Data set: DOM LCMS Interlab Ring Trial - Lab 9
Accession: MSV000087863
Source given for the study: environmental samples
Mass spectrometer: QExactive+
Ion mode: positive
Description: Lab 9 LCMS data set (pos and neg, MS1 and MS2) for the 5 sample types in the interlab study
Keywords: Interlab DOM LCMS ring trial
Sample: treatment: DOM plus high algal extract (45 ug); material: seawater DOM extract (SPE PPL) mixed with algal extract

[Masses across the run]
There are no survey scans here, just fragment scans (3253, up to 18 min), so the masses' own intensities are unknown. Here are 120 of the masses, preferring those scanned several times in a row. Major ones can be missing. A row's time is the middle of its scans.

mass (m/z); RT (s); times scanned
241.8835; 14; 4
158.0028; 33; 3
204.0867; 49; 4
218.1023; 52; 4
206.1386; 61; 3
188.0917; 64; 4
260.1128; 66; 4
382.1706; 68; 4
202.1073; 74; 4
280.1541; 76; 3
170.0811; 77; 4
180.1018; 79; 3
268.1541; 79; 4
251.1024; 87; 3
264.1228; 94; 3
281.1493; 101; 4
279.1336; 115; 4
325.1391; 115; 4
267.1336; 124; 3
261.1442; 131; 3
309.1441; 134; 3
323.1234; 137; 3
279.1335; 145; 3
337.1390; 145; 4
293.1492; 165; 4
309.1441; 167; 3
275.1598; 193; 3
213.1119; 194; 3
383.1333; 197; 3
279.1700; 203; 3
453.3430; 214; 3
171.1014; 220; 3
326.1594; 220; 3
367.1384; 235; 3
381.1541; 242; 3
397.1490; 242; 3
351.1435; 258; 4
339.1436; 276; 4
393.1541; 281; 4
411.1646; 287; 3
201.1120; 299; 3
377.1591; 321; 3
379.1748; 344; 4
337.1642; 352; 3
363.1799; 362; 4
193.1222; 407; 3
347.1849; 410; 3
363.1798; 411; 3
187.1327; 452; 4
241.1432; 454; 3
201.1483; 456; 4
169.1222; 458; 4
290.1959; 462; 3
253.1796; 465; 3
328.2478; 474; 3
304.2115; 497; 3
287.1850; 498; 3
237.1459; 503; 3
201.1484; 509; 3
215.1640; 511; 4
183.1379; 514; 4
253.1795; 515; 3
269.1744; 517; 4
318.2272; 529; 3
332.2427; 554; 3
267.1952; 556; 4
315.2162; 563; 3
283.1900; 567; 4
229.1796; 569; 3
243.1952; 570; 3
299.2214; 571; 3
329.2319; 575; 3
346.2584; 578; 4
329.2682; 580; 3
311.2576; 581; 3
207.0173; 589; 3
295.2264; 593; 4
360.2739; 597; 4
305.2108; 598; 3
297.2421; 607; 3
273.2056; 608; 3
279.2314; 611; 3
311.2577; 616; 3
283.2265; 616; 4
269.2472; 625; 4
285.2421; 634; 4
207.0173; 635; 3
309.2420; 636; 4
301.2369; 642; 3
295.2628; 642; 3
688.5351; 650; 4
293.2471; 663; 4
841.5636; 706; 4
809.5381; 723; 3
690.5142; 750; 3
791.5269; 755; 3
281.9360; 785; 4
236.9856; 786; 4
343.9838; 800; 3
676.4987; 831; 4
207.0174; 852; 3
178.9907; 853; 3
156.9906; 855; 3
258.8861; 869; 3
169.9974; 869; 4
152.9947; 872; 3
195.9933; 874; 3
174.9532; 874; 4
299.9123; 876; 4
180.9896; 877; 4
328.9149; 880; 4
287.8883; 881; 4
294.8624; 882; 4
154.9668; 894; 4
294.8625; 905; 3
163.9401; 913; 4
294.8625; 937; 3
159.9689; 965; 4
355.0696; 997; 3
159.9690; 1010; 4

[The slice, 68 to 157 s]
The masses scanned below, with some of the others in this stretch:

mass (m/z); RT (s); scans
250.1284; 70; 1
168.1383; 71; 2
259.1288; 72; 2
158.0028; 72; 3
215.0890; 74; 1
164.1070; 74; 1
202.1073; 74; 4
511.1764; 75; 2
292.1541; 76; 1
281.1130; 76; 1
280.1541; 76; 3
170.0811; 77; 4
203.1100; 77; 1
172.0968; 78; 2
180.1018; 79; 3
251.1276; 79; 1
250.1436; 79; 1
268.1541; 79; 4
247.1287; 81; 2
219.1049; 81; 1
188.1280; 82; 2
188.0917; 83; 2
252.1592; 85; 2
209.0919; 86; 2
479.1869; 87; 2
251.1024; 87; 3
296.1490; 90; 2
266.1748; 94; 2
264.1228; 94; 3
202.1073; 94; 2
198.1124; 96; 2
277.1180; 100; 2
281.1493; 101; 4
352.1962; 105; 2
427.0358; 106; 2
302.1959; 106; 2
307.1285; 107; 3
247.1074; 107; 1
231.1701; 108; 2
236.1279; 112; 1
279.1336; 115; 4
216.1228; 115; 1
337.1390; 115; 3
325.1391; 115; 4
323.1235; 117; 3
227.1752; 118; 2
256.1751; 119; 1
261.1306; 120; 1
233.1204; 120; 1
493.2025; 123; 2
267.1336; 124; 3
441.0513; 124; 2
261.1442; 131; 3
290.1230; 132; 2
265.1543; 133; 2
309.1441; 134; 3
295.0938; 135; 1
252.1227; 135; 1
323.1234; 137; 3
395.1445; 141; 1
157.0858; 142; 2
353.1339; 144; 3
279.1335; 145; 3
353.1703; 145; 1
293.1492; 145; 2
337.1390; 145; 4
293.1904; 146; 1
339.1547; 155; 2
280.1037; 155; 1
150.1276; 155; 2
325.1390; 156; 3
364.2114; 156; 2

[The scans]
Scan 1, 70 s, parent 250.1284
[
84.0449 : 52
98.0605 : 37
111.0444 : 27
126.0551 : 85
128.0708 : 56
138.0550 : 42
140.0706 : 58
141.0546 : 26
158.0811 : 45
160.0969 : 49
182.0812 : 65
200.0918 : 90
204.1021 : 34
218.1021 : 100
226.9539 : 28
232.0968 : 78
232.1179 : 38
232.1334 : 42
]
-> Ion C10H20NO6+, likely [M+H]+ of C10H19NO6; structure open. (p = 0.88).
Peak formulas, by exact mass: 84.0449: C4H6NO+ | 98.0605: C5H8NO+ | 111.0444: C6H7O2+ | 126.0551: C6H8NO2+ | 128.0708: C6H10NO2+ | 138.0550: C7H8NO2+ | 140.0706: C7H10NO2+ | 141.0546: C7H9O3+ | 158.0811: C7H12NO3+ (loss of C3H8O3) | 160.0969: C7H14NO3+ (loss of C3H6O3) | 182.0812: C9H12NO3+ | 200.0918: C9H14NO4+ | 218.1021: C9H16NO5+ (loss of CH4O) | 232.1179: C10H18NO5+ (loss of H2O)

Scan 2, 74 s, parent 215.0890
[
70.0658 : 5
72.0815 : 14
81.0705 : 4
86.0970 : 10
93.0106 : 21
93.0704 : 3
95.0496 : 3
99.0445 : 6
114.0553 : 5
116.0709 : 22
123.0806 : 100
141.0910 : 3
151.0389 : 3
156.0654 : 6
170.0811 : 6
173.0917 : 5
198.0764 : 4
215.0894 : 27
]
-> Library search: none. No confident formula. Low-mass fragments fit 170.0811 C8H12NO3+, 156.0654 C7H10NO3+.

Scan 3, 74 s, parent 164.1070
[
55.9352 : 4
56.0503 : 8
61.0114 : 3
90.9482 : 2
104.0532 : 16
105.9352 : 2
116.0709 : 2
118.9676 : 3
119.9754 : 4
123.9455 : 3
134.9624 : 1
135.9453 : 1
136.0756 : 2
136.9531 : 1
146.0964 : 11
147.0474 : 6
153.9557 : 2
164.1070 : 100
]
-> Ion C10H14NO+, likely [M+H]+ of C10H13NO; structure open.

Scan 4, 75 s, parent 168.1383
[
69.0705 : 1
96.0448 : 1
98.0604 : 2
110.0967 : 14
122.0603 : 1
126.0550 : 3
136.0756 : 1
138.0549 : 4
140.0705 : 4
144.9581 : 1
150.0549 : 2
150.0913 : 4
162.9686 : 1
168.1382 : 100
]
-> Best ion formula, uncertain: C10H18NO+. (p = 0.73).
Peak formulas, by exact mass: 69.0705: C5H9+ (loss of C5H9NO) | 96.0448: C5H6NO+ (loss of C5H12) | 98.0604: C5H8NO+ (loss of C5H10) | 110.0967: C7H12N+ (loss of C3H6O) | 168.1382: C10H18NO+ precursor

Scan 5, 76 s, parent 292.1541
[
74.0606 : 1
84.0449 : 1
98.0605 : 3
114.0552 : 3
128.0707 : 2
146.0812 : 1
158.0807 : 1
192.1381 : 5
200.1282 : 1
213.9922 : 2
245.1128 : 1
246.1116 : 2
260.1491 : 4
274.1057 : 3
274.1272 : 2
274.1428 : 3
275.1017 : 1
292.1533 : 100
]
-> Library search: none. No confident formula. Low-mass fragments fit 146.0812 C6H12NO3+, 128.0707 C6H10NO2+, 114.0552 C5H8NO2+, 98.0605 C5H8NO+, 84.0449 C4H6NO+, 74.0606 C3H8NO+. Often a marker: 84.0449 (glutamate or glutamine fragment); isomers are possible.

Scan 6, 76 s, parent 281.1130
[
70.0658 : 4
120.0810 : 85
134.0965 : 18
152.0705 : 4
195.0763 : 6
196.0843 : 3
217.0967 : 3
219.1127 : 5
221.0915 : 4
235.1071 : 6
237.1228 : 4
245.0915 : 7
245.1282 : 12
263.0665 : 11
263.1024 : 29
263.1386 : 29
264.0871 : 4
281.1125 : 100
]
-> Ion C13H17N2O5+, likely [M+H]+ of C13H16N2O5; structure open. (p = 0.85).
Peak formulas, by exact mass: 70.0658: C4H8N+ | 120.0810: C8H10N+ | 134.0965: C9H12N+ | 152.0705: C8H10NO2+ | 195.0763: C9H11N2O3+ (loss of C4H6O2) | 219.1127: C12H15N2O2+ (loss of CH2O3) | 263.1024: C13H15N2O4+ (loss of H2O) | 264.0871: C13H14NO5+ (loss of NH3) | 281.1125: C13H17N2O5+ precursor

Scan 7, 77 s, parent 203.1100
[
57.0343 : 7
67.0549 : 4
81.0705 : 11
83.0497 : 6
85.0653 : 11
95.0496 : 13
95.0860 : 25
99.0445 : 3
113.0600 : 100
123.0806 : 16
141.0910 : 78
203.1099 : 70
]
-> Ion C10H19O2S+, likely [M]+ of C10H19O2S; structure open. (p = 0.86).
Peak formulas, by exact mass: 57.0343: C3H5O+ | 67.0549: C5H7+ | 81.0705: C6H9+ | 83.0497: C5H7O+ | 85.0653: C5H9O+ | 95.0496: C6H7O+ | 95.0860: C7H11+ | 113.0600: C6H9O2+ (loss of C4H10S) | 123.0806: C8H11O+ | 141.0910: C8H13O2+ (loss of C2H6S) | 203.1099: C10H19O2S+ precursor

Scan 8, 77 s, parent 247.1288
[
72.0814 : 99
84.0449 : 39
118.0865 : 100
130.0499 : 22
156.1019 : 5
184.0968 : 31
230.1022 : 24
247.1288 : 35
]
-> [M+H]+ of C10H18N2O5, probably gamma-glutamylvaline, CC(C)C(NC(=O)CCC(N)C(=O)O)C(=O)O. (p = 0.71).
Ranked candidates for C10H18N2O5 [M+H]+: gamma-glutamylvaline, CC(C)C(NC(=O)CCC(N)C(=O)O)C(=O)O 71% | 2-amino-5-[[(1S)-1-carboxybutyl]amino]-5-oxopentanoic acid, CCCC(NC(=O)CCC(N)C(=O)O)C(=O)O 4% | not listed 25%
Peak formulas, by exact mass: 72.0814: C4H10N+ valine immonium | 84.0449: C4H6NO+ | 118.0865: C5H12NO2+ (piece *NC(C(=O)O)C(C)C) | 130.0499: C5H8NO3+ (piece *C(=O)CCC(N)C(=O)O) | 156.1019: C8H14NO2+ (loss of C2H5NO3) | 184.0968: C9H14NO3+ (loss of CH5NO2) | 230.1022: C10H16NO5+ (loss of NH3) | 247.1288: C10H19N2O5+ precursor

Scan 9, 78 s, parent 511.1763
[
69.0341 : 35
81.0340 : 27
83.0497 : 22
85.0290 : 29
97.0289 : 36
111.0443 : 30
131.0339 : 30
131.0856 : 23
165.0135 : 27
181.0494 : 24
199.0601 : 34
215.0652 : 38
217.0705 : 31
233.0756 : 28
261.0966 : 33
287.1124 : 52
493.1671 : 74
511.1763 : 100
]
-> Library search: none. No confident formula. Losses from the precursor: H2O to 493.1671. Low-mass fragments fit 131.0856 C10H11+, 131.0339 C5H7O4+, 111.0443 C6H7O2+, 97.0289 C5H5O2+, 85.0290 C4H5O2+, 83.0497 C5H7O+, 81.0340 C5H5O+.

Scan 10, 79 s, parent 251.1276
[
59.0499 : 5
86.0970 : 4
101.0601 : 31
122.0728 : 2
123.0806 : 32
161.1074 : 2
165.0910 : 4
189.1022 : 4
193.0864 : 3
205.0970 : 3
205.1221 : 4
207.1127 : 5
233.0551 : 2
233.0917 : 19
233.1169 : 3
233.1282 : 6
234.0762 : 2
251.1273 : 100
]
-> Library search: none. No confident formula. Losses from the precursor: CH2O2 to 205.1221. Low-mass fragments fit 161.1074 C10H13N2+, 123.0806 C8H11O+, 101.0601 C5H9O2+, 86.0970 C5H12N+.

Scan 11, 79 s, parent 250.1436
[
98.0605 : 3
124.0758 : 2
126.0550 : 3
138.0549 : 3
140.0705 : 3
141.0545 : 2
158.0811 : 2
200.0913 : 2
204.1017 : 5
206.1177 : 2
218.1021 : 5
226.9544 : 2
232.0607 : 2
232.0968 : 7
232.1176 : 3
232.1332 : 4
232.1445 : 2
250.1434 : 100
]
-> Best ion formula, uncertain: C14H20NO3+. (p = 0.86).
Peak formulas, by exact mass: 98.0605: C5H8NO+ | 124.0758: C7H10NO+ | 126.0550: C6H8NO2+ | 138.0549: C7H8NO2+ | 140.0705: C7H10NO2+ | 141.0545: C7H9O3+ | 158.0811: C7H12NO3+ (loss of C7H8) | 204.1017: C12H14NO2+ (loss of C2H6O) | 206.1177: C12H16NO2+ (loss of C2H4O) | 232.1332: C14H18NO2+ (loss of H2O) | 250.1434: C14H20NO3+ precursor

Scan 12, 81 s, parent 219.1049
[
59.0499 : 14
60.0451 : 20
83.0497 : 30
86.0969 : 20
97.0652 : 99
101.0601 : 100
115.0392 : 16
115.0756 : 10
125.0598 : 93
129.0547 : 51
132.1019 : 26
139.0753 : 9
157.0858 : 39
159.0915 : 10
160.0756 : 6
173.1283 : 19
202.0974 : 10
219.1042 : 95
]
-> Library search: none. No confident formula. Low-mass fragments fit 157.0858 C8H13O3+, 129.0547 C6H9O3+, 115.0756 C6H11O2+, 115.0392 C5H7O3+, 101.0601 C5H9O2+, 97.0652 C6H9O+, 83.0497 C5H7O+.

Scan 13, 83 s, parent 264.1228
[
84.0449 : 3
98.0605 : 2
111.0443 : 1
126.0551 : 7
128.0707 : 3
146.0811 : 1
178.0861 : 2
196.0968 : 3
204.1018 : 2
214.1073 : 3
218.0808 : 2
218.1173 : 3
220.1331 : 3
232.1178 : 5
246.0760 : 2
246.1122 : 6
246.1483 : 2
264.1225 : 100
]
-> The ion is C14H18NO4+. A better scan would help confirm this. (p = 0.98).
Peak formulas, by exact mass: 84.0449: C4H6NO+ | 98.0605: C5H8NO+ | 111.0443: C6H7O2+ | 126.0551: C6H8NO2+ | 128.0707: C6H10NO2+ | 146.0811: C6H12NO3+ | 178.0861: C10H12NO2+ (loss of C4H6O2) | 196.0968: C10H14NO3+ (loss of C4H4O) | 204.1018: C12H14NO2+ (loss of C2H4O2) | 214.1073: C10H16NO4+ (loss of C4H2) | 218.0808: C12H12NO3+ (loss of C2H6O) | 218.1173: C13H16NO2+ (loss of CH2O2) | 220.1331: C13H18NO2+ (loss of CO2) | 246.1122: C14H16NO3+ (loss of H2O) | 264.1225: C14H18NO4+ precursor

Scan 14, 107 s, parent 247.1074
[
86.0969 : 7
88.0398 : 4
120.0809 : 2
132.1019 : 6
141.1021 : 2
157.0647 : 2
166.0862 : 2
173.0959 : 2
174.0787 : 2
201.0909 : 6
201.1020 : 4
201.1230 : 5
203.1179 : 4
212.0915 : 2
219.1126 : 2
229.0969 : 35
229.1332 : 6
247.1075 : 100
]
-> Ion C13H15N2O3+, likely [M+H]+ of C13H14N2O3; structure open. A better scan would help confirm this. (p = 0.89).
Peak formulas, by exact mass: 88.0398: C3H6NO2+ | 120.0809: C8H10N+ | 157.0647: C11H9O+ (loss of C2H6N2O2) | 166.0862: C9H12NO2+ (loss of C4H3NO) | 173.0959: C12H13O+ (loss of CH2N2O2) | 201.1020: C12H13N2O+ (loss of CH2O2) | 203.1179: C12H15N2O+ (loss of CO2) | 219.1126: C12H15N2O2+ (loss of CO) | 229.0969: C13H13N2O2+ (loss of H2O) | 247.1075: C13H15N2O3+ precursor

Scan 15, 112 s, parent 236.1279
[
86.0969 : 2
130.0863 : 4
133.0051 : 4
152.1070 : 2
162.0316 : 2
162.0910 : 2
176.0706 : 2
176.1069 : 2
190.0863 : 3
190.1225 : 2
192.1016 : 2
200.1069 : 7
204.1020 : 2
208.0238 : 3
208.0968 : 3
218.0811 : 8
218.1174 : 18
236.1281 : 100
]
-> Ion C13H18NO3+, likely [M+H]+ of C13H17NO3; structure open. (p = 0.84).
Peak formulas, by exact mass: 86.0969: C5H12N+ | 130.0863: C6H12NO2+ | 152.1070: C9H14NO+ (loss of C4H4O2) | 162.0316: C9H6O3+• | 162.0910: C10H12NO+ (loss of C3H6O2) | 176.0706: C10H10NO2+ (loss of C3H8O) | 176.1069: C11H14NO+ (loss of C2H4O2) | 190.0863: C11H12NO2+ (loss of C2H6O) | 190.1225: C12H16NO+ (loss of CH2O2) | 192.1016: C11H14NO2+ (loss of C2H4O) | 200.1069: C13H14NO+ (loss of 2 H2O) | 204.1020: C12H14NO2+ (loss of CH4O) | 208.0968: C11H14NO3+ (loss of C2H4) | 218.1174: C13H16NO2+ (loss of H2O) | 236.1281: C13H18NO3+ precursor

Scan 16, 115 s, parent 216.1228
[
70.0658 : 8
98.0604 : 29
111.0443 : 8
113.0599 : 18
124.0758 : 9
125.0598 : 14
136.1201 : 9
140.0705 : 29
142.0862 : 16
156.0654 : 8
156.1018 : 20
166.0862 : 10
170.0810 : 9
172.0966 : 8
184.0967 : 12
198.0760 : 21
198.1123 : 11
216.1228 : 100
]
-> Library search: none. No confident formula. Losses from the precursor: H2O to 198.1123, CH4O to 184.0967, C2H4O2 to 156.1018, C3H9NO2 to 125.0598. Low-mass fragments fit 156.1018 C8H14NO2+, 142.0862 C7H12NO2+, 140.0705 C7H10NO2+, 125.0598 C7H9O2+, 124.0758 C7H10NO+, 113.0599 C6H9O2+, 111.0443 C6H7O2+, 98.0604 C5H8NO+, 70.0658 C4H8N+. Often a marker: 70.0658 (proline immonium); isomers are possible.

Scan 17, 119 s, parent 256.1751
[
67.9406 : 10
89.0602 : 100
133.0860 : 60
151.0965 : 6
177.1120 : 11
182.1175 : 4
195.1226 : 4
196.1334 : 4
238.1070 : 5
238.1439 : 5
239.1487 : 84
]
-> C10H22O6, seen as [M+NH4]+; assigned to pentaethylene glycol, OCCOCCOCCOCCOCCO. (p = 0.90). Class: Organooxygen compounds.
Ranked candidates for C10H22O6 [M+NH4]+: pentaethylene glycol, OCCOCCOCCOCCOCCO 90% | not listed 10%
Peak formulas, by exact mass: 89.0602: C4H9O2+ (piece *CCOCCO) | 133.0860: C6H13O3+ (piece *CCOCCOCCO) | 151.0965: C6H15O4+ (piece *OCCOCCOCCO) | 177.1120: C8H17O4+ (piece *CCOCCOCCOCCO) | 195.1226: C8H19O5+ (piece *OCCOCCOCCOCCO) | 239.1487: C10H23O6+ (loss of NH3)

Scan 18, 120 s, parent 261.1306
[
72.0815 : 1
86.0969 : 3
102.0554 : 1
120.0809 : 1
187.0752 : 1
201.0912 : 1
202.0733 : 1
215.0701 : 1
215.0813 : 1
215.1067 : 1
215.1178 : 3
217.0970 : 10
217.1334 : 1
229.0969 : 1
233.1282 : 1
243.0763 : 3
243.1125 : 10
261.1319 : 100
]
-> Comes out with scan 17, and the two masses fit one molecule, C10H22O6, as [M+NH4]+ there and [M+Na]+ here. Without that clue: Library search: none. No confident formula. Low-mass fragments fit 120.0809 C8H10N+.

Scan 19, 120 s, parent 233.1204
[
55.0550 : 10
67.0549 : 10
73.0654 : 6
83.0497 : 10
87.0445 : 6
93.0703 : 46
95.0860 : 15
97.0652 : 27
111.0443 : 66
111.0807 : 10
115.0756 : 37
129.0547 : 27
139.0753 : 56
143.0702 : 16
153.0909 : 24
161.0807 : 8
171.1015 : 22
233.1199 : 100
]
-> Best ion formula, uncertain: C11H21O3S+. A better scan would help confirm this. (p = 0.75).
Peak formulas, by exact mass: 55.0550: C4H7+ | 67.0549: C5H7+ | 73.0654: C4H9O+ | 83.0497: C5H7O+ | 87.0445: C4H7O2+ | 93.0703: C7H9+ | 95.0860: C7H11+ | 97.0652: C6H9O+ | 111.0443: C6H7O2+ | 111.0807: C7H11O+ | 115.0756: C6H11O2+ | 129.0547: C6H9O3+ | 139.0753: C8H11O2+ | 143.0702: C7H11O3+ (loss of C4H10S) | 153.0909: C9H13O2+ | 171.1015: C9H15O3+ (loss of C2H6S) | 233.1199: C11H21O3S+ precursor

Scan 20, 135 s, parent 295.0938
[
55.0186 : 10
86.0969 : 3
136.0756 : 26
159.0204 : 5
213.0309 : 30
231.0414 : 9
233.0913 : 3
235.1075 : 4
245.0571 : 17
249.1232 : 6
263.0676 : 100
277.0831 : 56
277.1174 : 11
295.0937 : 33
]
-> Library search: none. No confident formula. Losses from the precursor: H2O to 277.0831, CH4O to 263.0676. Low-mass fragments fit 136.0756 C8H10NO+. Often a marker: 136.0756 (tyrosine immonium); isomers are possible.

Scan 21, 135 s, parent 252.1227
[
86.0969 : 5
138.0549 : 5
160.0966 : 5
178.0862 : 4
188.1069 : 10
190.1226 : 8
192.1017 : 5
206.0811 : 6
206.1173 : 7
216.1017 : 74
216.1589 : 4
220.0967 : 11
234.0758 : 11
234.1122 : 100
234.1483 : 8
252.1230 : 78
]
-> Ion C13H18NO4+, likely [M+H]+ of C13H17NO4; structure open. (p = 0.90).
Peak formulas, by exact mass: 86.0969: C5H12N+ | 138.0549: C7H8NO2+ | 160.0966: C7H14NO3+ (loss of C6H4O) | 188.1069: C12H14NO+ (loss of CH2O2 + H2O) | 190.1226: C12H16NO+ (loss of CH2O3) | 192.1017: C11H14NO2+ (loss of C2H4O2) | 206.0811: C11H12NO3+ (loss of C2H6O) | 206.1173: C12H16NO2+ (loss of CH2O2) | 216.1017: C13H14NO2+ (loss of 2 H2O) | 220.0967: C12H14NO3+ (loss of CH4O) | 234.1122: C13H16NO3+ (loss of H2O) | 252.1230: C13H18NO4+ precursor

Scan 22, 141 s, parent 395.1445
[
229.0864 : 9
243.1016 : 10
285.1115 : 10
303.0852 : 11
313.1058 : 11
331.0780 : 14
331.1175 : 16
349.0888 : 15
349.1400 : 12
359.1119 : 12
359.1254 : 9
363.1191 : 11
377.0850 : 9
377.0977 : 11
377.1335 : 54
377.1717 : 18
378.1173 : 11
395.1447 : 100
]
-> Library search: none. No confident formula. Losses from the precursor: CH4O to 363.1191, 2 H2O to 359.1254, CH2O2 to 349.1400.

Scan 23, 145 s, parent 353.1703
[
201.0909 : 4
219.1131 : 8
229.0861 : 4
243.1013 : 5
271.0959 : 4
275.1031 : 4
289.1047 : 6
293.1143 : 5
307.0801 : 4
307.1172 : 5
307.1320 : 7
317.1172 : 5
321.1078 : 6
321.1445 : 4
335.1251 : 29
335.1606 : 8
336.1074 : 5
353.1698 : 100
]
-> The ion is C17H25N2O6+. This ion alone may not settle the call.

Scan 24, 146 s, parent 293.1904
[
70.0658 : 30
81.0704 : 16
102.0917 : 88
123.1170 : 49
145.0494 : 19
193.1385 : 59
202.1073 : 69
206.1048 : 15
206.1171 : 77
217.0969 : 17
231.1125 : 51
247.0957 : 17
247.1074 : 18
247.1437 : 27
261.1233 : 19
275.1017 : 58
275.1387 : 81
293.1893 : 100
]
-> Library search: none. No confident formula. Low-mass fragments fit 123.1170 C9H15+, 102.0917 C5H12NO+, 81.0704 C6H9+.

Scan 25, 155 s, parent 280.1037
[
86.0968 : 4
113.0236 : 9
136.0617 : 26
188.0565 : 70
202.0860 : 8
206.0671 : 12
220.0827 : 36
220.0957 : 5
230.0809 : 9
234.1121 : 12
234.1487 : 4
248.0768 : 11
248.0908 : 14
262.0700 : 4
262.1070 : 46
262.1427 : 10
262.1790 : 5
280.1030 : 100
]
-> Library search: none. No confident formula. Losses from the precursor: C2H4O2 to 220.0827. Low-mass fragments fit 136.0617 C5H6N5+, 113.0236 C5H5O3+, 86.0968 C5H12N+. Often a marker: 136.0617 (protonated adenine); isomers are possible.

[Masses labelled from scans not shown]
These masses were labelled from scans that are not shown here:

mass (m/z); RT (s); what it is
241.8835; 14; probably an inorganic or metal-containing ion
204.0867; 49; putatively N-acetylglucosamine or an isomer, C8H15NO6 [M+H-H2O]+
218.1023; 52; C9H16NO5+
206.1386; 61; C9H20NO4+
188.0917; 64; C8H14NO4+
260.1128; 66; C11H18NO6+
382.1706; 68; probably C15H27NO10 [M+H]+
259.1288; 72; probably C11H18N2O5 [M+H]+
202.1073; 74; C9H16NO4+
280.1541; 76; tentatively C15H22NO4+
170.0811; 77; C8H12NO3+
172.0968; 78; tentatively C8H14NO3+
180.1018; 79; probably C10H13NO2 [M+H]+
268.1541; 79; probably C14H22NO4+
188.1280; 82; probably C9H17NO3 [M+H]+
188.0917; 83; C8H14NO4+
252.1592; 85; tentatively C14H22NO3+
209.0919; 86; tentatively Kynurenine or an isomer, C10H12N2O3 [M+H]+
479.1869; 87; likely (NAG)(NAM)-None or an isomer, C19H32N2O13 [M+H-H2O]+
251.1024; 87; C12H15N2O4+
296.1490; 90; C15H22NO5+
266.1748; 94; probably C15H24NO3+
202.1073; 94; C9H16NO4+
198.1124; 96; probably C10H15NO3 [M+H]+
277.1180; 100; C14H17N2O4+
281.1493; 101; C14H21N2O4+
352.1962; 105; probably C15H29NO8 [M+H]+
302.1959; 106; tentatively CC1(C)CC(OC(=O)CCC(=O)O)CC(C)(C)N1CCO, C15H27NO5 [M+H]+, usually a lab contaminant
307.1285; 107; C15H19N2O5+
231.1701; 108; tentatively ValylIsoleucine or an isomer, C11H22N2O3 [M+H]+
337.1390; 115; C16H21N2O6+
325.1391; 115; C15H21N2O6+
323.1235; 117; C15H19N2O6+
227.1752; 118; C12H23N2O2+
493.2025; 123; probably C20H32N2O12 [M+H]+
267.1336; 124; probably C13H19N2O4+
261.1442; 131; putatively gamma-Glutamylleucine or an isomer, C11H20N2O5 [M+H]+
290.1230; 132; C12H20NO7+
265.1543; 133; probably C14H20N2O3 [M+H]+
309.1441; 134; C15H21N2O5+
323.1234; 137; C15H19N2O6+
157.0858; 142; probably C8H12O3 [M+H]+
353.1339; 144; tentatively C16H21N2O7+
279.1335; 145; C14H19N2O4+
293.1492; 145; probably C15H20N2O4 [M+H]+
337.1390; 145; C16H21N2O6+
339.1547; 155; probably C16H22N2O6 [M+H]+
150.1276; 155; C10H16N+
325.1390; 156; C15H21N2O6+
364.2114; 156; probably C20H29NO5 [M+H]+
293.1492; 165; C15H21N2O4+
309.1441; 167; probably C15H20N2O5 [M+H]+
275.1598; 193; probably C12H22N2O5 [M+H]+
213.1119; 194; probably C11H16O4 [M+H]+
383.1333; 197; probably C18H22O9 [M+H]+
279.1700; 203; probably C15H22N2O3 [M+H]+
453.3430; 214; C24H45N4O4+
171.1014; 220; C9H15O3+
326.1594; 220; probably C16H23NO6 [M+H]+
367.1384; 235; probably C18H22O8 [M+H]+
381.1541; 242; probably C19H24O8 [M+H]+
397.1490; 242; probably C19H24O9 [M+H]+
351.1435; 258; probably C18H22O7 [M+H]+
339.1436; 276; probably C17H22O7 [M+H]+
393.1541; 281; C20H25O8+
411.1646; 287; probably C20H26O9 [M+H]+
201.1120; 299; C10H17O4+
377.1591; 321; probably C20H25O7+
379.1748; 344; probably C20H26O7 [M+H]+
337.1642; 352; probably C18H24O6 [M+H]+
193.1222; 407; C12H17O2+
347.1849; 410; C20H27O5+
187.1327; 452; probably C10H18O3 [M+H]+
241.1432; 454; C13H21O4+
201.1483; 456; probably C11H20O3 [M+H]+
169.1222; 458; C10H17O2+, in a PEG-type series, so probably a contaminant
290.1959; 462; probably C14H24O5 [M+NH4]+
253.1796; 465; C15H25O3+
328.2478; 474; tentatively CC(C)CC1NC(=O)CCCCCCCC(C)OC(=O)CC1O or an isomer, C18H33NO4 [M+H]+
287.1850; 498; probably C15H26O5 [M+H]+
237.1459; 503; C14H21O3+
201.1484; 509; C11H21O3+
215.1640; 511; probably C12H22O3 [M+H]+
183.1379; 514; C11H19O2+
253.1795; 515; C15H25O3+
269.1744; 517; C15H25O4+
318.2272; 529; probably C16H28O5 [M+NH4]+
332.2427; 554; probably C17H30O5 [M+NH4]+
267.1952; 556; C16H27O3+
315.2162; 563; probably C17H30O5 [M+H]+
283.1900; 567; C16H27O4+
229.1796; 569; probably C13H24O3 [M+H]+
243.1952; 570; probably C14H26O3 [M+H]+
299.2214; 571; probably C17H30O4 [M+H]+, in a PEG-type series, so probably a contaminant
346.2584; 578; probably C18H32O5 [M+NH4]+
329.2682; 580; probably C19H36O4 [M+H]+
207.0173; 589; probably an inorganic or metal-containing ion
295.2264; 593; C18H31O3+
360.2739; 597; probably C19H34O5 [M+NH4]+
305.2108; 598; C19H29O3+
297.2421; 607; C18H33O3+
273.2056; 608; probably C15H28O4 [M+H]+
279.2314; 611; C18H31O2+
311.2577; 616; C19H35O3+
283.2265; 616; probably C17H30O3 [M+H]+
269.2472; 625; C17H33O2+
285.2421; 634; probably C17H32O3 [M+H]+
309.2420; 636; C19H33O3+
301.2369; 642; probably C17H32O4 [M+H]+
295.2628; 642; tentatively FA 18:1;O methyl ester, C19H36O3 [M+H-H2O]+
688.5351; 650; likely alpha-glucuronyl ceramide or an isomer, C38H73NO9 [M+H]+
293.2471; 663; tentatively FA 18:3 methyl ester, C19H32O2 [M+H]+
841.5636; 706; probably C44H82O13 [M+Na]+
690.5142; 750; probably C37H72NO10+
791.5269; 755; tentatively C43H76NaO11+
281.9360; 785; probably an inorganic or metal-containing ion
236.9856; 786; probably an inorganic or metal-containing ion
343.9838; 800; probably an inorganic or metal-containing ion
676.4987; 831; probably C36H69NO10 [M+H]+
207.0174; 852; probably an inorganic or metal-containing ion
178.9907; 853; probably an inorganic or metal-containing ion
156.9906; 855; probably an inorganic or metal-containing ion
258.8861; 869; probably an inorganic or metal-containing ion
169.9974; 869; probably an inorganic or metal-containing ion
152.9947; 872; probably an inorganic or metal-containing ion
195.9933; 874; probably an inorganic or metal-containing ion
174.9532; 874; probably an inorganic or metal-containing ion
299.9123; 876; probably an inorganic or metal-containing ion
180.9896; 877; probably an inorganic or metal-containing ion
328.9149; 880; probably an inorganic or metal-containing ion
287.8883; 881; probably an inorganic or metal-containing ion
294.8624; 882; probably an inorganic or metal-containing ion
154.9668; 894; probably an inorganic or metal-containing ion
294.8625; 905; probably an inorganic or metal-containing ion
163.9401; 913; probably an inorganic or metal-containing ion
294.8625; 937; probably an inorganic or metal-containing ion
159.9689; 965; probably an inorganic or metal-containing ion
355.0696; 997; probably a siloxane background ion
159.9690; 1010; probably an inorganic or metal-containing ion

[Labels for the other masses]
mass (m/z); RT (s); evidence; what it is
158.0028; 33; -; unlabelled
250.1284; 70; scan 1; probably C10H19NO6 [M+H]+
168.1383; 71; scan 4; tentatively C10H18NO+
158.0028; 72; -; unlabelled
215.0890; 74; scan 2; unlabelled
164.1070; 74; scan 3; probably C10H13NO [M+H]+
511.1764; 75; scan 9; unlabelled
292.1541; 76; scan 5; unlabelled
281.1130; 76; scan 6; probably C13H16N2O5 [M+H]+
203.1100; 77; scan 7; probably C10H19O2S [M]+
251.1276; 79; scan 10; unlabelled
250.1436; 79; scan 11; tentatively C14H20NO3+
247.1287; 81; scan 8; likely gamma-glutamylvaline, C10H18N2O5 [M+H]+
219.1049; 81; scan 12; unlabelled
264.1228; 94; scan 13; probably C14H18NO4+
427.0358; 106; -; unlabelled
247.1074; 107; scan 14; probably C13H14N2O3 [M+H]+
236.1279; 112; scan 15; probably C13H17NO3 [M+H]+
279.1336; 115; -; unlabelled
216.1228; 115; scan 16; unlabelled
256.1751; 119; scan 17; pentaethylene glycol, C10H22O6 [M+NH4]+, usually a lab contaminant
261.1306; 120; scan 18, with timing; probably [M+Na]+ of the molecule that gives 256.1751 (pentaethylene glycol), usually a lab contaminant
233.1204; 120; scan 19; tentatively C11H21O3S+
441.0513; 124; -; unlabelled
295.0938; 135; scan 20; unlabelled
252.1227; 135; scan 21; probably C13H17NO4 [M+H]+
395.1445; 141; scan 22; unlabelled
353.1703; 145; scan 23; probably C17H25N2O6+
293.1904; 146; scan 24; unlabelled
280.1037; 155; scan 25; unlabelled
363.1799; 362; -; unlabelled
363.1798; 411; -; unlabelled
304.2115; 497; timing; probably [M+NH4]+ of the molecule that gives 287.1850 (C15H26O5)
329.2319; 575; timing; probably [M+H]+ of the molecule that gives 346.2584 (C18H32O5)
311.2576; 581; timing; probably [M+H-H2O]+ of the molecule that gives 329.2682 (C19H36O4)
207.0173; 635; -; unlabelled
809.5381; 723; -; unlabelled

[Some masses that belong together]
- At 119 s, 2 masses probably come from one molecule, pentaethylene glycol (C10H22O6), usually a lab contaminant: 256.1751 [M+NH4]+ and 261.1306 [M+Na]+.
- At 498 s, 2 masses probably come from one molecule, C15H26O5: 287.1850 [M+H]+ and 304.2115 [M+NH4]+.
- At 578 s, 2 masses probably come from one molecule, C18H32O5: 346.2584 [M+NH4]+ and 329.2319 [M+H]+.
- At 580 s, 2 masses probably come from one molecule, C19H36O4: 329.2682 [M+H]+ and 311.2576 [M+H-H2O]+.